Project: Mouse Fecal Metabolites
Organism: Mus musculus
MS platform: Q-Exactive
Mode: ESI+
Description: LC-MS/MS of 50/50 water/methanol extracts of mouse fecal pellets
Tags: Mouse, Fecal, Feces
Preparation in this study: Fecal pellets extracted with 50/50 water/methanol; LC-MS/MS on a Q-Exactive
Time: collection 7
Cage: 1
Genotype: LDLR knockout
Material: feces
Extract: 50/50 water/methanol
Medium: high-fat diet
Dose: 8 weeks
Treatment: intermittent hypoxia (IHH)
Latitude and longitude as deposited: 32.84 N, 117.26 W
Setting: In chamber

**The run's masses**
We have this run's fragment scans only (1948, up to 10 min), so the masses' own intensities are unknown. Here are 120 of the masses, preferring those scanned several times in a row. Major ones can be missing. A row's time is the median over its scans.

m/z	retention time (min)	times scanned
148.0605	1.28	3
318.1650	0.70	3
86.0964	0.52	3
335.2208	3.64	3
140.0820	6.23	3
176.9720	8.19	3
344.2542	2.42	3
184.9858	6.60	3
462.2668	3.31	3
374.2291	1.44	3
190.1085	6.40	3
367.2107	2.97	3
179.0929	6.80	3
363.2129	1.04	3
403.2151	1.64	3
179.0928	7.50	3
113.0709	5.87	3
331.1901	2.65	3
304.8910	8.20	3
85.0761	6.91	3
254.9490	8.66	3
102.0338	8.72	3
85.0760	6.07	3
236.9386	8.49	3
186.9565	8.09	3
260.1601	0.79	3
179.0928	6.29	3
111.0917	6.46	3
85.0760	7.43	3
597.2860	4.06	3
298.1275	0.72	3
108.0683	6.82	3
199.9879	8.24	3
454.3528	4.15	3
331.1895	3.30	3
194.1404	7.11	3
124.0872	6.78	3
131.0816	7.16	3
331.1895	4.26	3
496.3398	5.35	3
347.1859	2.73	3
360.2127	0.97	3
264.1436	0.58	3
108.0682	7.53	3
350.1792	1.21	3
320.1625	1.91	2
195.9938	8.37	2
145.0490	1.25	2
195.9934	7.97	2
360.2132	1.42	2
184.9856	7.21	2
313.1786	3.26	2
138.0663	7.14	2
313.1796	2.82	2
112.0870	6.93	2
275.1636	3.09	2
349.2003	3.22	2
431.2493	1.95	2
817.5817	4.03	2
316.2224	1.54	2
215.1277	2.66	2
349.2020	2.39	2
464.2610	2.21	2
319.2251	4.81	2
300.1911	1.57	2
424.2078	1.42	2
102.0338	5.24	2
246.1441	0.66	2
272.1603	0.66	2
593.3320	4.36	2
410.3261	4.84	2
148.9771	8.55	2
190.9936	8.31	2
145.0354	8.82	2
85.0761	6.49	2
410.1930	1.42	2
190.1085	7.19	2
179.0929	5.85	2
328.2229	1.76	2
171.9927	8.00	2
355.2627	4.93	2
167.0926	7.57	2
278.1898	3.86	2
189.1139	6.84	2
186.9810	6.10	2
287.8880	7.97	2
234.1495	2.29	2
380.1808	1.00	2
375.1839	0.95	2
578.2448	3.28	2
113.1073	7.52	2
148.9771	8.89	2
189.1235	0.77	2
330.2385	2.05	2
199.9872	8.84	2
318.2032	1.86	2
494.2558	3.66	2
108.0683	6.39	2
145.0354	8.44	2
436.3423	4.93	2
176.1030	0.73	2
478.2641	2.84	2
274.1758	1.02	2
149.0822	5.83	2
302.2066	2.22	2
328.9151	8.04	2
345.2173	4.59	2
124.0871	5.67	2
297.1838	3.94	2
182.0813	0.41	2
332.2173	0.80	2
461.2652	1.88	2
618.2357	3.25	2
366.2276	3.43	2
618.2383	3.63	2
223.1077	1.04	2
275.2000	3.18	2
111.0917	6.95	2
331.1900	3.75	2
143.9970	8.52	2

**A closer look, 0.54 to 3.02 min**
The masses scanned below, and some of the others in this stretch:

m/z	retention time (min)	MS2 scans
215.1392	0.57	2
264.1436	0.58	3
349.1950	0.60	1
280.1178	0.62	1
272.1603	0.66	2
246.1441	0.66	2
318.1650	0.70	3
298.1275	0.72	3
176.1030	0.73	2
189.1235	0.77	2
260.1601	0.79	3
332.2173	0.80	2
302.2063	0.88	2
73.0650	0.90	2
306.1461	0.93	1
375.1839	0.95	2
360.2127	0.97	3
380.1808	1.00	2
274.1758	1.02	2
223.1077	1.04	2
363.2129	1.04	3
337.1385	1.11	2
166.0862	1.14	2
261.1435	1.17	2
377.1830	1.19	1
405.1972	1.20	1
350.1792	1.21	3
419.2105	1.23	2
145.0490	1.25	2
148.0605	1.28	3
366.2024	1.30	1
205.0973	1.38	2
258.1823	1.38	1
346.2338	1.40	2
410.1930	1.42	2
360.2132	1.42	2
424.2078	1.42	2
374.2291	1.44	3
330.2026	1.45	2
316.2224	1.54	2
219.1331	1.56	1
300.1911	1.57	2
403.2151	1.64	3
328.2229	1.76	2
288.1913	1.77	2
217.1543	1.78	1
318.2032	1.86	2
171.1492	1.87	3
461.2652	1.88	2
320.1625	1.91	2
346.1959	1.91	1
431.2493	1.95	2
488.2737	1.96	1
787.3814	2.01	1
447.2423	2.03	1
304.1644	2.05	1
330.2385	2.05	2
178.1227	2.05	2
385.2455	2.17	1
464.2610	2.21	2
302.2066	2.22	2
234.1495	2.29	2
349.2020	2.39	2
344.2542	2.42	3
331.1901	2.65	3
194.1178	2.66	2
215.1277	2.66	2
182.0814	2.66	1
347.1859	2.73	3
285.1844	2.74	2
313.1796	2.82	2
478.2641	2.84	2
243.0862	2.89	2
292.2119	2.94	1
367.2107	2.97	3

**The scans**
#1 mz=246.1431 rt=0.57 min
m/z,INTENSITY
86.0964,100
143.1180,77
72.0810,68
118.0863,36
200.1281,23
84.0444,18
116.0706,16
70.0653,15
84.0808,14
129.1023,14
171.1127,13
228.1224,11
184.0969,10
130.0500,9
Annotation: Level 3: related to the [M+H]+ ion of Gly-Ile, CCC(C)C(NC(=O)CN)C(=O)O, with +C2H3NO (+57.0215 Da). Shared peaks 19, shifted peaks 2. That gives C10H19N3O4 ([M+H]+). The link is tentative.
Annotated peaks:
- 171.1127 C8H15N2O2+
- 143.1180 C7H15N2O+
- 130.0500 C5H8NO3+
- 129.1023 C6H13N2O+
- 118.0863 C5H12NO2+
- 116.0706 C5H10NO2+
- 86.0964 C5H12N+
- 84.0808 C5H10N+
- 84.0444 C4H6NO+
- 72.0810 C4H10N+
- 70.0653 C4H8N+

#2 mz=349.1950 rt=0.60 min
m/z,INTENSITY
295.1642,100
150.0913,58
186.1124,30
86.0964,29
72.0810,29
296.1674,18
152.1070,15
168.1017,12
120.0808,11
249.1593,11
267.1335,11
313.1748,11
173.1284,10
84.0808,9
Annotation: Ion C15H29N2O7+, likely [M+H]+ of C15H28N2O7; structure open. (p = 0.93). Class: Carboxylic acids and derivatives.
Annotated peaks:
- 313.1748 C15H25N2O5+
- 295.1642 C15H23N2O4+
- 267.1335 C13H19N2O4+
- 249.1593 C14H21N2O2+
- 186.1124 C9H16NO3+
- 173.1284 C8H17N2O2+
- 168.1017 C9H14NO2+
- 152.1070 C9H14NO+
- 150.0913 C9H12NO+
- 120.0808 C8H10N+
- 86.0964 C5H12N+
- 84.0808 C5H10N+
- 72.0810 C4H10N+

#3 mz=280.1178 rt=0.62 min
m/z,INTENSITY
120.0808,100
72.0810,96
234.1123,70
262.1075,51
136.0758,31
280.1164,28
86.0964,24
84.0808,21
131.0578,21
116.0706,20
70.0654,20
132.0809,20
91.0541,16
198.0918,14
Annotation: Composition C14H18NO5+; not identified further. (p = 0.99). Class: Carboxylic acids and derivatives.
Annotated peaks:
- 280.1164 precursor
- 262.1075 C14H16NO4+
- 234.1123 C13H16NO3+
- 198.0918 C13H12NO+
- 136.0758 C8H10NO+
- 132.0809 C9H10N+
- 120.0808 C8H10N+
- 116.0706 C5H10NO2+
- 91.0541 C7H7+
- 86.0964 C5H12N+
- 84.0808 C5H10N+
- 72.0810 C4H10N+
- 70.0654 C4H8N+

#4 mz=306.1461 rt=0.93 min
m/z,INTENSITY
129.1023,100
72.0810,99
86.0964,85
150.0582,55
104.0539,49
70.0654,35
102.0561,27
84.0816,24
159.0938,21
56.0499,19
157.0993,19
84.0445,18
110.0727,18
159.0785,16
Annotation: Ion C12H24N3O4S+, likely [M+H]+ of C12H23N3O4S; structure open. (p = 0.98). Class: Carboxylic acids and derivatives.
Annotated peaks:
- 159.0785 C9H9N3+•
- 150.0582 C5H12NO2S+
- 129.1023 C6H13N2O+
- 104.0539 C4H10NS+
- 86.0964 C5H12N+
- 84.0816 C5H10N+
- 84.0445 C4H6NO+
- 72.0810 C4H10N+
- 70.0654 C4H8N+
- 56.0499 C3H6N+

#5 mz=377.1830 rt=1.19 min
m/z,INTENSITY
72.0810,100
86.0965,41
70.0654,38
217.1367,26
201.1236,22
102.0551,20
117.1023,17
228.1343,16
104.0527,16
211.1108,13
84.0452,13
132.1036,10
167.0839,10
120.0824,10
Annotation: Ion C15H29N4O5S+, likely [M+H]+ of C15H28N4O5S; structure open. (p = 0.97).
Annotated peaks:
- 228.1343 C10H18N3O3+
- 217.1367 C10H21N2OS+
- 211.1108 C7H19N2O3S+
- 201.1236 C9H17N2O3+
- 167.0839 C5H15N2O2S+
- 117.1023 C5H13N2O+
- 104.0527 C4H10NS+
- 102.0551 C4H8NO2+
- 86.0965 C5H12N+
- 84.0452 C4H6NO+
- 72.0810 C4H10N+
- 70.0654 C4H8N+

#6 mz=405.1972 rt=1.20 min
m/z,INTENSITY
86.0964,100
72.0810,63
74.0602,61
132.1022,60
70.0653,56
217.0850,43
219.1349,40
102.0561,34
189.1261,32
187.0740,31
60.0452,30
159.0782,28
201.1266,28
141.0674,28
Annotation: Ion C16H29N4O8+, likely [M+H]+ of C16H28N4O8; structure open. (p = 0.98). Class: Polypeptides.
Annotated peaks:
- 219.1349 C9H19N2O4+
- 217.0850 C13H13O3+
- 201.1266 C14H17O+
- 187.0740 C10H9N3O+•
- 159.0782 C9H9N3+•
- 132.1022 C6H14NO2+
- 102.0561 C4H8NO2+
- 86.0964 C5H12N+
- 74.0602 C3H8NO+
- 72.0810 C4H10N+
- 70.0653 C4H8N+
- 60.0452 C2H6NO+

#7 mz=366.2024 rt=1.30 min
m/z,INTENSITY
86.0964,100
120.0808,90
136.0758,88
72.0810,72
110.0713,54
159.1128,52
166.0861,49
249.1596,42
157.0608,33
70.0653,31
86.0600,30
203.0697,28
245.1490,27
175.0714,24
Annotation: Ion C18H28N3O5+, likely [M+H]+ of C18H27N3O5; structure open. (p = 0.97). Class: Polypeptides.
Annotated peaks:
- 249.1596 C14H21N2O2+
- 245.1490 C11H21N2O4+
- 203.0697 C12H11O3+
- 175.0714 C6H11N2O4+
- 166.0861 C9H12NO2+
- 159.1128 C7H15N2O2+
- 157.0608 C6H9N2O3+
- 136.0758 C8H10NO+
- 120.0808 C8H10N+
- 110.0713 C5H8N3+
- 86.0964 C5H12N+
- 86.0600 C4H8NO+
- 72.0810 C4H10N+
- 70.0653 C4H8N+

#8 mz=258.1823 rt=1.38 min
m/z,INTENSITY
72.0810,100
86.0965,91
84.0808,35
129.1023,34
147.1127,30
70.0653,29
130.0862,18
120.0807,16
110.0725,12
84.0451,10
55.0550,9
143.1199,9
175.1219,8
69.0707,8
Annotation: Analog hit: isoleucyl-lysine | CCC(C)C(N)C(=O)NC(CCCCN)C(=O)O | [M+H]+ | delta -2.0157 | -H2. 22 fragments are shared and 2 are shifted. Likely C12H23N3O3, observed as [M+H]+. The scaffold is a hypothesis.
Annotated peaks:
- 175.1219 C11H15N2+
- 147.1127 C6H15N2O2+
- 130.0862 C6H12NO2+
- 129.1023 C6H13N2O+
- 120.0807 C8H10N+
- 86.0965 C5H12N+
- 84.0808 C5H10N+
- 84.0451 C4H6NO+
- 72.0810 C4H10N+
- 70.0653 C4H8N+
- 69.0707 C5H9+
- 55.0550 C4H7+

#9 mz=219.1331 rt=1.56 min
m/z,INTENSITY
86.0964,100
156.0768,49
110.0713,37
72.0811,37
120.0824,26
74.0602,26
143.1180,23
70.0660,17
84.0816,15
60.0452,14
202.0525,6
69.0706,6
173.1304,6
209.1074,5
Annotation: Ion C9H19N2O4+, likely [M+H]+ of C9H18N2O4; structure open. (p = 0.99). Class: Carboxylic acids and derivatives.
Annotated peaks:
- 143.1180 C7H15N2O+
- 86.0964 C5H12N+
- 84.0816 C5H10N+
- 74.0602 C3H8NO+
- 72.0811 C4H10N+
- 70.0660 C4H8N+
- 69.0706 C5H9+
- 60.0452 C2H6NO+

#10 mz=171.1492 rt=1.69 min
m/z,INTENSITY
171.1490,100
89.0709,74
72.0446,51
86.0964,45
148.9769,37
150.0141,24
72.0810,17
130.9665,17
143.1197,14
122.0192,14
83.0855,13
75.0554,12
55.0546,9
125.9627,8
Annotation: Ion C9H19N2O+, likely [M+H]+ of C9H18N2O; structure open. (p = 0.93).
Possible structures for C9H18N2O [M+H]+ (probability):
- 3-Cyclohexyl-1,1-dimethylurea, CN(C)C(=O)NC1CCCCC1 0.16
- something else 0.84
Annotated peaks:
- 171.1490 precursor
- 89.0709 C3H9N2O+
- 86.0964 C5H12N+
- 83.0855 C6H11+
- 75.0554 C2H7N2O+
- 72.0810 C4H10N+
- 72.0446 C3H6NO+
- 55.0546 C4H7+

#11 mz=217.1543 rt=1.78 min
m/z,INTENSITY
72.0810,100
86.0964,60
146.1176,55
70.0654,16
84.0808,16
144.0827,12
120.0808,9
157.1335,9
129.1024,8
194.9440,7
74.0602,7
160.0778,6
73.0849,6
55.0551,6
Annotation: Ion C10H21N2O3+, likely [M+H]+ of C10H20N2O3; structure open. (p = 0.97). Class: Carboxylic acids and derivatives.
Possible structures for C10H20N2O3 [M+H]+ (probability):
- Valylvaline, CC(C)C(N)C(=O)NC(C(=O)O)C(C)C 0.17
- something else 0.83
Annotated peaks:
- 157.1335 C8H17N2O+
- 146.1176 C7H16NO2+
- 129.1024 C6H13N2O+
- 120.0808 C8H10N+
- 86.0964 C5H12N+
- 84.0808 C5H10N+
- 74.0602 C3H8NO+
- 72.0810 C4H10N+
- 70.0654 C4H8N+
- 55.0551 C4H7+

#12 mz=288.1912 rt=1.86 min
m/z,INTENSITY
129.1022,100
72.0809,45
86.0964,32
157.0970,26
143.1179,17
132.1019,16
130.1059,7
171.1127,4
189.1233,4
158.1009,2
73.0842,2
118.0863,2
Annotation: Ion C13H26N3O4+, likely [M+H]+ of C13H25N3O4; structure open. (p = 0.99). Class: Carboxylic acids and derivatives.
Possible structures for C13H25N3O4 [M+H]+ (probability):
- Gly-Val-Leu, CC(C)CC(NC(=O)C(NC(=O)CN)C(C)C)C(=O)O 0.32
- Gly-Val-Ile, CCC(C)C(NC(=O)C(NC(=O)CN)C(C)C)C(=O)O 0.07
- something else 0.61
Annotated peaks:
- 189.1233 C8H17N2O3+
- 171.1127 C8H15N2O2+
- 157.0970 C7H13N2O2+
- 143.1179 C7H15N2O+
- 132.1019 C6H14NO2+
- 129.1022 C6H13N2O+
- 86.0964 C5H12N+
- 72.0809 C4H10N+

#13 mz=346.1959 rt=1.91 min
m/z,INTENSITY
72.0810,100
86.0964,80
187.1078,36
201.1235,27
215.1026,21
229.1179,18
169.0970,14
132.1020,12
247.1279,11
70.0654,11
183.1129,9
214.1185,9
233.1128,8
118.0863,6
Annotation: Ion C15H28N3O6+, likely [M+H]+ of C15H27N3O6; structure open. (p = 0.98). Class: Polypeptides.
Possible structures for C15H27N3O6 [M+H]+ (probability):
- Val-Asp-Ile, CCC(C)C(NC(=O)C(CC(=O)O)NC(=O)C(N)C(C)C)C(=O)O 0.09
- Val-Asp-Leu, CC(C)CC(NC(=O)C(CC(=O)O)NC(=O)C(N)C(C)C)C(=O)O 0.07
- something else 0.84
Annotated peaks:
- 247.1279 C10H19N2O5+
- 233.1128 C9H17N2O5+
- 229.1179 C10H17N2O4+
- 215.1026 C9H15N2O4+
- 214.1185 C9H16N3O3+
- 201.1235 C9H17N2O3+
- 187.1078 C8H15N2O3+
- 183.1129 C9H15N2O2+
- 169.0970 C8H13N2O2+
- 132.1020 C6H14NO2+
- 118.0863 C5H12NO2+
- 86.0964 C5H12N+
- 72.0810 C4H10N+
- 70.0654 C4H8N+

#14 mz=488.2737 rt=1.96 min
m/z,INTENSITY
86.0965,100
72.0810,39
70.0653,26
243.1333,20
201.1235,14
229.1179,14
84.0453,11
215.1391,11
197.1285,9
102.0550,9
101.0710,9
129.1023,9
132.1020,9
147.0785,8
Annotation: Ion C21H38N5O8+, likely [M+H]+ of C21H37N5O8; structure open. (p = 0.96).
Annotated peaks:
- 243.1333 C11H19N2O4+
- 229.1179 C10H17N2O4+
- 215.1391 C10H19N2O3+
- 201.1235 C9H17N2O3+
- 197.1285 C10H17N2O2+
- 132.1020 C6H14NO2+
- 129.1023 C6H13N2O+
- 102.0550 C4H8NO2+
- 101.0710 C4H9N2O+
- 86.0965 C5H12N+
- 84.0453 C4H6NO+
- 72.0810 C4H10N+
- 70.0653 C4H8N+

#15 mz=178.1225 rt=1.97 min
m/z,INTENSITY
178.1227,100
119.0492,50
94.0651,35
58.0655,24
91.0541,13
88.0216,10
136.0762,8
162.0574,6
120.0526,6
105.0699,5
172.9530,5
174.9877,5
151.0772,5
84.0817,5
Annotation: Ion C11H16NO+, likely [M+H]+ of C11H15NO; structure open. (p = 0.93).
Possible structures for C11H15NO [M+H]+ (probability):
- N-(4-propan-2-ylphenyl)acetamide, CC(=O)Nc1ccc(C(C)C)cc1 0.09
- 3-methyl-N-phenylbutanamide, CC(C)CC(=O)Nc1ccccc1 0.07
- 4-methyl-N-propan-2-ylbenzamide, Cc1ccc(C(=O)NC(C)C)cc1 0.04
- something else 0.80
Annotated peaks:
- 178.1227 precursor
- 136.0762 C8H10NO+
- 119.0492 C8H7O+
- 105.0699 C8H9+
- 94.0651 C6H8N+
- 91.0541 C7H7+
- 84.0817 C5H10N+
- 58.0655 C3H8N+

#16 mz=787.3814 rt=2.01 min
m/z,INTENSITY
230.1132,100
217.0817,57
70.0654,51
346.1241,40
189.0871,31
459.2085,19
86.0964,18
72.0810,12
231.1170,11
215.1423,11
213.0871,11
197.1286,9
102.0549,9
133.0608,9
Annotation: Ion C33H55N8O14+, likely [M+H]+ of C33H54N8O14; structure open. (p = 0.93). Class: Carboxylic acids and derivatives.
Possible structures for C33H54N8O14 [M+H]+ (probability):
- CCC(C)C(NC(=O)C(CCC(=O)O)NC(=O)C(CCC(=O)O)NC(=O)C(N)CO)C(=O)NC(C(=O)N1CCCC1C(=O)NC(CC(N)=O)C(=O)O)C(C)C (in silico) 0.11
- something else 0.89
Annotated peaks:
- 230.1132 C9H16N3O4+
- 215.1423 C15H19O+
- 197.1286 C10H17N2O2+
- 133.0608 C4H9N2O3+
- 102.0549 C4H8NO2+
- 86.0964 C5H12N+
- 72.0810 C4H10N+
- 70.0654 C4H8N+

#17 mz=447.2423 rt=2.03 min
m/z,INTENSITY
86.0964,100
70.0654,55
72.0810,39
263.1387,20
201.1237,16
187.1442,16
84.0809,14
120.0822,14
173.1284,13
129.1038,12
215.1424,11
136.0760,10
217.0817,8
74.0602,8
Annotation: Ion C19H35N4O8+, likely [M+H]+ of C19H34N4O8; structure open. (p = 0.91).
Annotated peaks:
- 217.0817 C8H13N2O5+
- 215.1424 C15H19O+
- 201.1237 C9H17N2O3+
- 187.1442 C9H19N2O2+
- 173.1284 C8H17N2O2+
- 136.0760 C8H10NO+
- 86.0964 C5H12N+
- 84.0809 C5H10N+
- 74.0602 C3H8NO+
- 72.0810 C4H10N+
- 70.0654 C4H8N+

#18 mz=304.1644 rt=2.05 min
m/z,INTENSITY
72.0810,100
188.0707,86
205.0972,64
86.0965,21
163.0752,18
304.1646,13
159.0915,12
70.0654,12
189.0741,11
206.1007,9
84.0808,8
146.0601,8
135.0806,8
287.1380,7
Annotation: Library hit: Val-trp; C16H21N3O3; [M+H]+; CC(C)C(N)C(=O)NC(Cc1c[nH]c2ccccc12)C(=O)O. Class: Carboxylic acids and derivatives.
Annotated peaks:
- 304.1646 precursor
- 287.1380 C16H19N2O3+
- 205.0972 C11H13N2O2+
- 188.0707 C11H10NO2+
- 163.0752 C10H11O2+
- 159.0915 C10H11N2+ tryptophan immonium
- 146.0601 C9H8NO+
- 135.0806 C9H11O+
- 86.0965 C5H12N+
- 84.0808 C5H10N+
- 72.0810 C4H10N+ valine immonium
- 70.0654 C4H8N+

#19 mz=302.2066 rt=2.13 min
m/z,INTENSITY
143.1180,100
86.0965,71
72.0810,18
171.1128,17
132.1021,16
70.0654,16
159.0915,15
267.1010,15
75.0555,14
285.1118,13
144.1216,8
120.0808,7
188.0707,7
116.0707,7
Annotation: Ion C14H28N3O4+, likely [M+H]+ of C14H27N3O4; structure open. (p = 0.93).
Possible structures for C14H27N3O4 [M+H]+ (probability):
- Gly-Ile-Ile, CCC(C)C(NC(=O)C(NC(=O)CN)C(C)CC)C(=O)O 0.07
- Gly-Leu-Ile, CCC(C)C(NC(=O)C(CC(C)C)NC(=O)CN)C(=O)O 0.04
- Gly-Ile-Leu, CCC(C)C(NC(=O)CN)C(=O)NC(CC(C)C)C(=O)O 0.03
- something else 0.86
Annotated peaks:
- 171.1128 C8H15N2O2+
- 159.0915 C10H11N2+
- 143.1180 C7H15N2O+
- 132.1021 C6H14NO2+
- 120.0808 C8H10N+
- 116.0707 C5H10NO2+
- 86.0965 C5H12N+
- 75.0555 C2H7N2O+
- 72.0810 C4H10N+
- 70.0654 C4H8N+

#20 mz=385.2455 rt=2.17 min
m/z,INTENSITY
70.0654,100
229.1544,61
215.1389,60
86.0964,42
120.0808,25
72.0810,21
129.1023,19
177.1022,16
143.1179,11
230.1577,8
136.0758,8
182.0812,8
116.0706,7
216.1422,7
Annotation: Ion C18H33N4O5+, likely [M+H]+ of C18H32N4O5; structure open. (p = 0.98). Class: Polypeptides.
Annotated peaks:
- 229.1544 C11H21N2O3+
- 215.1389 C10H19N2O3+
- 182.0812 C9H12NO3+
- 177.1022 C10H13N2O+
- 143.1179 C7H15N2O+
- 136.0758 C8H10NO+
- 129.1023 C6H13N2O+
- 120.0808 C8H10N+
- 116.0706 C5H10NO2+
- 86.0964 C5H12N+
- 72.0810 C4H10N+
- 70.0654 C4H8N+

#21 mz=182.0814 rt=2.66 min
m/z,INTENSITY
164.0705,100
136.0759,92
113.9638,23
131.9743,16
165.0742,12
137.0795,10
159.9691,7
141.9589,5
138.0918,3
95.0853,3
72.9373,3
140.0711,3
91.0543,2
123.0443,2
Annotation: Ion C9H12NO3+, likely [M+H]+ of C9H11NO3; structure open. (p = 0.90).
Annotated peaks:
- 164.0705 C9H10NO2+
- 136.0759 C8H10NO+

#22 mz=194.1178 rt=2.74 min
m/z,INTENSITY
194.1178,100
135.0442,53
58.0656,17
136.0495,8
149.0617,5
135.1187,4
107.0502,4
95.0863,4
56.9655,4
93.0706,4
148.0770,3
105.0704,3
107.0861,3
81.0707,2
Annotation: Composition C11H16NO2+; not identified further. (p = 1.00).
Annotated peaks:
- 194.1178 precursor
- 135.0442 C8H7O2+
- 107.0861 C8H11+
- 107.0502 C7H7O+
- 105.0704 C8H9+
- 95.0863 C7H11+
- 93.0706 C7H9+
- 81.0707 C6H9+
- 58.0656 C3H8N+

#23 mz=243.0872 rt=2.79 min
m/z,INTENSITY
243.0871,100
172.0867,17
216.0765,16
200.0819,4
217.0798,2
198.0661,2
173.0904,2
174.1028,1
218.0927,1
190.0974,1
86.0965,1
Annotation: Level 2: lumichrome | C12H10N4O2 | [M+H]+ | Cc1cc2nc3[nH]c(=O)[nH]c(=O)c3nc2cc1C. Compound class: Organoheterocyclic compounds > Pteridines and derivatives.
Annotated peaks:
- 243.0871 precursor
- 216.0765 C11H10N3O2+
- 200.0819 C11H10N3O+
- 198.0661 C11H8N3O+
- 172.0867 C10H10N3+

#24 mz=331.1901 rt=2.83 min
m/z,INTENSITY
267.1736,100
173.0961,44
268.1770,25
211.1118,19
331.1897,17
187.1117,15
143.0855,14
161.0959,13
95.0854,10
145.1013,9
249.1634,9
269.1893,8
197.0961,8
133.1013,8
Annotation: Composition C20H27O4+; not identified further. (p = 1.00).
Annotated peaks:
- 331.1897 precursor
- 269.1893 C19H25O+
- 267.1736 C19H23O+
- 249.1634 C19H21+
- 211.1118 C15H15O+
- 197.0961 C14H13O+
- 187.1117 C13H15O+
- 173.0961 C12H13O+
- 161.0959 C11H13O+
- 145.1013 C11H13+
- 143.0855 C11H11+
- 133.1013 C10H13+
- 95.0854 C7H11+

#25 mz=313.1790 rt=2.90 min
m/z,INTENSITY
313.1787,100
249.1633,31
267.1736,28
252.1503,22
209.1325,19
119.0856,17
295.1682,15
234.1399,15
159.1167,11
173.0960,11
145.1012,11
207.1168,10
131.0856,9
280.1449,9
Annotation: Composition C20H25O3+; not identified further. (p = 1.00).
Annotated peaks:
- 313.1787 precursor
- 295.1682 C20H23O2+
- 280.1449 C19H20O2+•
- 267.1736 C19H23O+
- 252.1503 C18H20O+•
- 249.1633 C19H21+
- 234.1399 C18H18+•
- 209.1325 C16H17+
- 207.1168 C16H15+
- 173.0960 C12H13O+
- 159.1167 C12H15+
- 145.1012 C11H13+
- 131.0856 C10H11+
- 119.0856 C9H11+

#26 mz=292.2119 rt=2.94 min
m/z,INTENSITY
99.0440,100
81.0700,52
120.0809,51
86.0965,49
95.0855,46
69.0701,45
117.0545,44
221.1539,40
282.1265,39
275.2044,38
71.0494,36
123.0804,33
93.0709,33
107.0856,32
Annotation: Tentative composition C14H30NO5+. This ion alone may not settle the call. (p = 0.84).
Annotated peaks:
- 221.1539 C14H21O2+
- 123.0804 C8H11O+
- 120.0809 C8H10N+
- 117.0545 C5H9O3+
- 107.0856 C8H11+
- 99.0440 C5H7O2+
- 95.0855 C7H11+
- 93.0709 C7H9+
- 86.0965 C5H12N+
- 81.0700 C6H9+
- 71.0494 C4H7O+
- 69.0701 C5H9+

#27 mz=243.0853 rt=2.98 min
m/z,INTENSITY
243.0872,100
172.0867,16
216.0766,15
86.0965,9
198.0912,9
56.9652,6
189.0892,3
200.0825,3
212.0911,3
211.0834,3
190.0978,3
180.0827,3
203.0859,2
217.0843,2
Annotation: [M+H]+ of C12H10N4O2; best candidate, uncertain: lumichrome, Cc1cc2nc3[nH]c(=O)[nH]c(=O)c3nc2cc1C. (p = 0.57).
Possible structures for C12H10N4O2 [M+H]+ (probability):
- lumichrome, Cc1cc2nc3[nH]c(=O)[nH]c(=O)c3nc2cc1C 0.57
- 6,9-dimethyl-1H-benzo[g]pteridine-2,4-dione, Cc1ccc(C)c2nc3c(=O)[nH]c(=O)[nH]c3nc12 0.06
- Cc1cc2nc3[nH]c(=O)c(=O)[nH]c3nc2cc1C 0.04
- something else 0.33
Annotated peaks:
- 243.0872 precursor
- 217.0843 C11H11N3O2+•
- 216.0766 C11H10N3O2+
- 200.0825 C11H10N3O+
- 198.0912 C11H10N4+•
- 189.0892 C10H11N3O+•
- 172.0867 C10H10N3+

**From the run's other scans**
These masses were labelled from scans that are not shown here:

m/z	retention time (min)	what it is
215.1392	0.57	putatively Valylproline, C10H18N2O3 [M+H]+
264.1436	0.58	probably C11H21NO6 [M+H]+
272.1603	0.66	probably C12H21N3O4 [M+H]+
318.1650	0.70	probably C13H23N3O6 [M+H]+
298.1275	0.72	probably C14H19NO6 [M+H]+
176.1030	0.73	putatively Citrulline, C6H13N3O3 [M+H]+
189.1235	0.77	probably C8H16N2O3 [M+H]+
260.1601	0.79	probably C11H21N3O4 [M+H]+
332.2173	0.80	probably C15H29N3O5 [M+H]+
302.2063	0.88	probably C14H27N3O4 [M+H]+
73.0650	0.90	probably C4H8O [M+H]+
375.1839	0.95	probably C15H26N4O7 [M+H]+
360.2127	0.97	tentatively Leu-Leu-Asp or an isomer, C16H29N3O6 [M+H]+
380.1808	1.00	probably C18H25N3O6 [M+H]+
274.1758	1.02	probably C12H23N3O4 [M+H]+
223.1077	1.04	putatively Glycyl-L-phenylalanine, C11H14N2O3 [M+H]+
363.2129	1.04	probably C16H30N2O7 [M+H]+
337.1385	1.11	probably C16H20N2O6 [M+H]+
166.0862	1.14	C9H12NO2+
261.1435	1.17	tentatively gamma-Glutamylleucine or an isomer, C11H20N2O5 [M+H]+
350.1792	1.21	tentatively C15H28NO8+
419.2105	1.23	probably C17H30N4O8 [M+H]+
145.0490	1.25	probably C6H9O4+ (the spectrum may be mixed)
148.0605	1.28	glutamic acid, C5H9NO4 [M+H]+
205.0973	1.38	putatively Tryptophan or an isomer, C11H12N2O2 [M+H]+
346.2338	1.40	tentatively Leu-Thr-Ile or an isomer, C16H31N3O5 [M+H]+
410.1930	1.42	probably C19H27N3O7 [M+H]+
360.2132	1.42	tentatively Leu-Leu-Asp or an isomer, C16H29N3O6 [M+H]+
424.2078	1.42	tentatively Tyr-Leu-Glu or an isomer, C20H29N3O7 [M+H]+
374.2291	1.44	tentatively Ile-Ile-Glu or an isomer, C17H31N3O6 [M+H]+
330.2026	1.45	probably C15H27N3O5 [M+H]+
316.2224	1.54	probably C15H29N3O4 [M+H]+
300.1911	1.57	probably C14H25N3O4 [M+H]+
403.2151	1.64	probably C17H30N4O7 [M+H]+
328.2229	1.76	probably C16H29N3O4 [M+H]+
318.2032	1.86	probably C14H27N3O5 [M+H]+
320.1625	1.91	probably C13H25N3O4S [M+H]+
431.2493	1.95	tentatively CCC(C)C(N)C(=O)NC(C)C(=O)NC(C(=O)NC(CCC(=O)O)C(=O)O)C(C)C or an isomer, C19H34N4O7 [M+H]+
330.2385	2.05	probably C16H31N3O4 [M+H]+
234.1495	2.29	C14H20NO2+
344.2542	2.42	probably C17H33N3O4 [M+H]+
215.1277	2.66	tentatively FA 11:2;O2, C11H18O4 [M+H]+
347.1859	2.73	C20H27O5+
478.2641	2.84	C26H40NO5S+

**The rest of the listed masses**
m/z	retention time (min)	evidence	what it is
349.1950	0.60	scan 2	probably C15H28N2O7 [M+H]+
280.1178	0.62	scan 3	C14H18NO5+
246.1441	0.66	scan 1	probably C10H19N3O4 [M+H]+
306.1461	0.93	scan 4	probably C12H23N3O4S [M+H]+
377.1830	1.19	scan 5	probably C15H28N4O5S [M+H]+
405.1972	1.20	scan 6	probably C16H28N4O8 [M+H]+
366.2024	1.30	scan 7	probably C18H27N3O5 [M+H]+
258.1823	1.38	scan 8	probably C12H23N3O3 [M+H]+
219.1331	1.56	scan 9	probably C9H18N2O4 [M+H]+
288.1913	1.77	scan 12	probably C13H25N3O4 [M+H]+
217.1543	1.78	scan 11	probably C10H20N2O3 [M+H]+
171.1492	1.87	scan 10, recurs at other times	probably C9H18N2O [M+H]+ (perhaps background, or a peak's tail)
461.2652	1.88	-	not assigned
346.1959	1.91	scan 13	probably C15H27N3O6 [M+H]+
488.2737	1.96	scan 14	probably C21H37N5O8 [M+H]+
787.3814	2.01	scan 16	probably C33H54N8O14 [M+H]+
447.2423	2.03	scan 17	probably C19H34N4O8 [M+H]+
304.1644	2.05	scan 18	putatively Val-trp, C16H21N3O3 [M+H]+
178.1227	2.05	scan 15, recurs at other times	probably C11H15NO [M+H]+ (perhaps background, or a peak's tail)
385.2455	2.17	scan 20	probably C18H32N4O5 [M+H]+
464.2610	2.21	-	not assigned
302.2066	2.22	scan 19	probably C14H27N3O4 [M+H]+
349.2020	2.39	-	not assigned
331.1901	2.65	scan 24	C20H27O4+
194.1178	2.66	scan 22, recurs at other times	C11H16NO2+ (perhaps background, or a peak's tail)
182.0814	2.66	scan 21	probably C9H11NO3 [M+H]+
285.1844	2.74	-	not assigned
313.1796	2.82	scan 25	C20H25O3+
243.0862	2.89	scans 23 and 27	putatively lumichrome, C12H10N4O2 [M+H]+
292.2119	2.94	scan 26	tentatively C14H30NO5+
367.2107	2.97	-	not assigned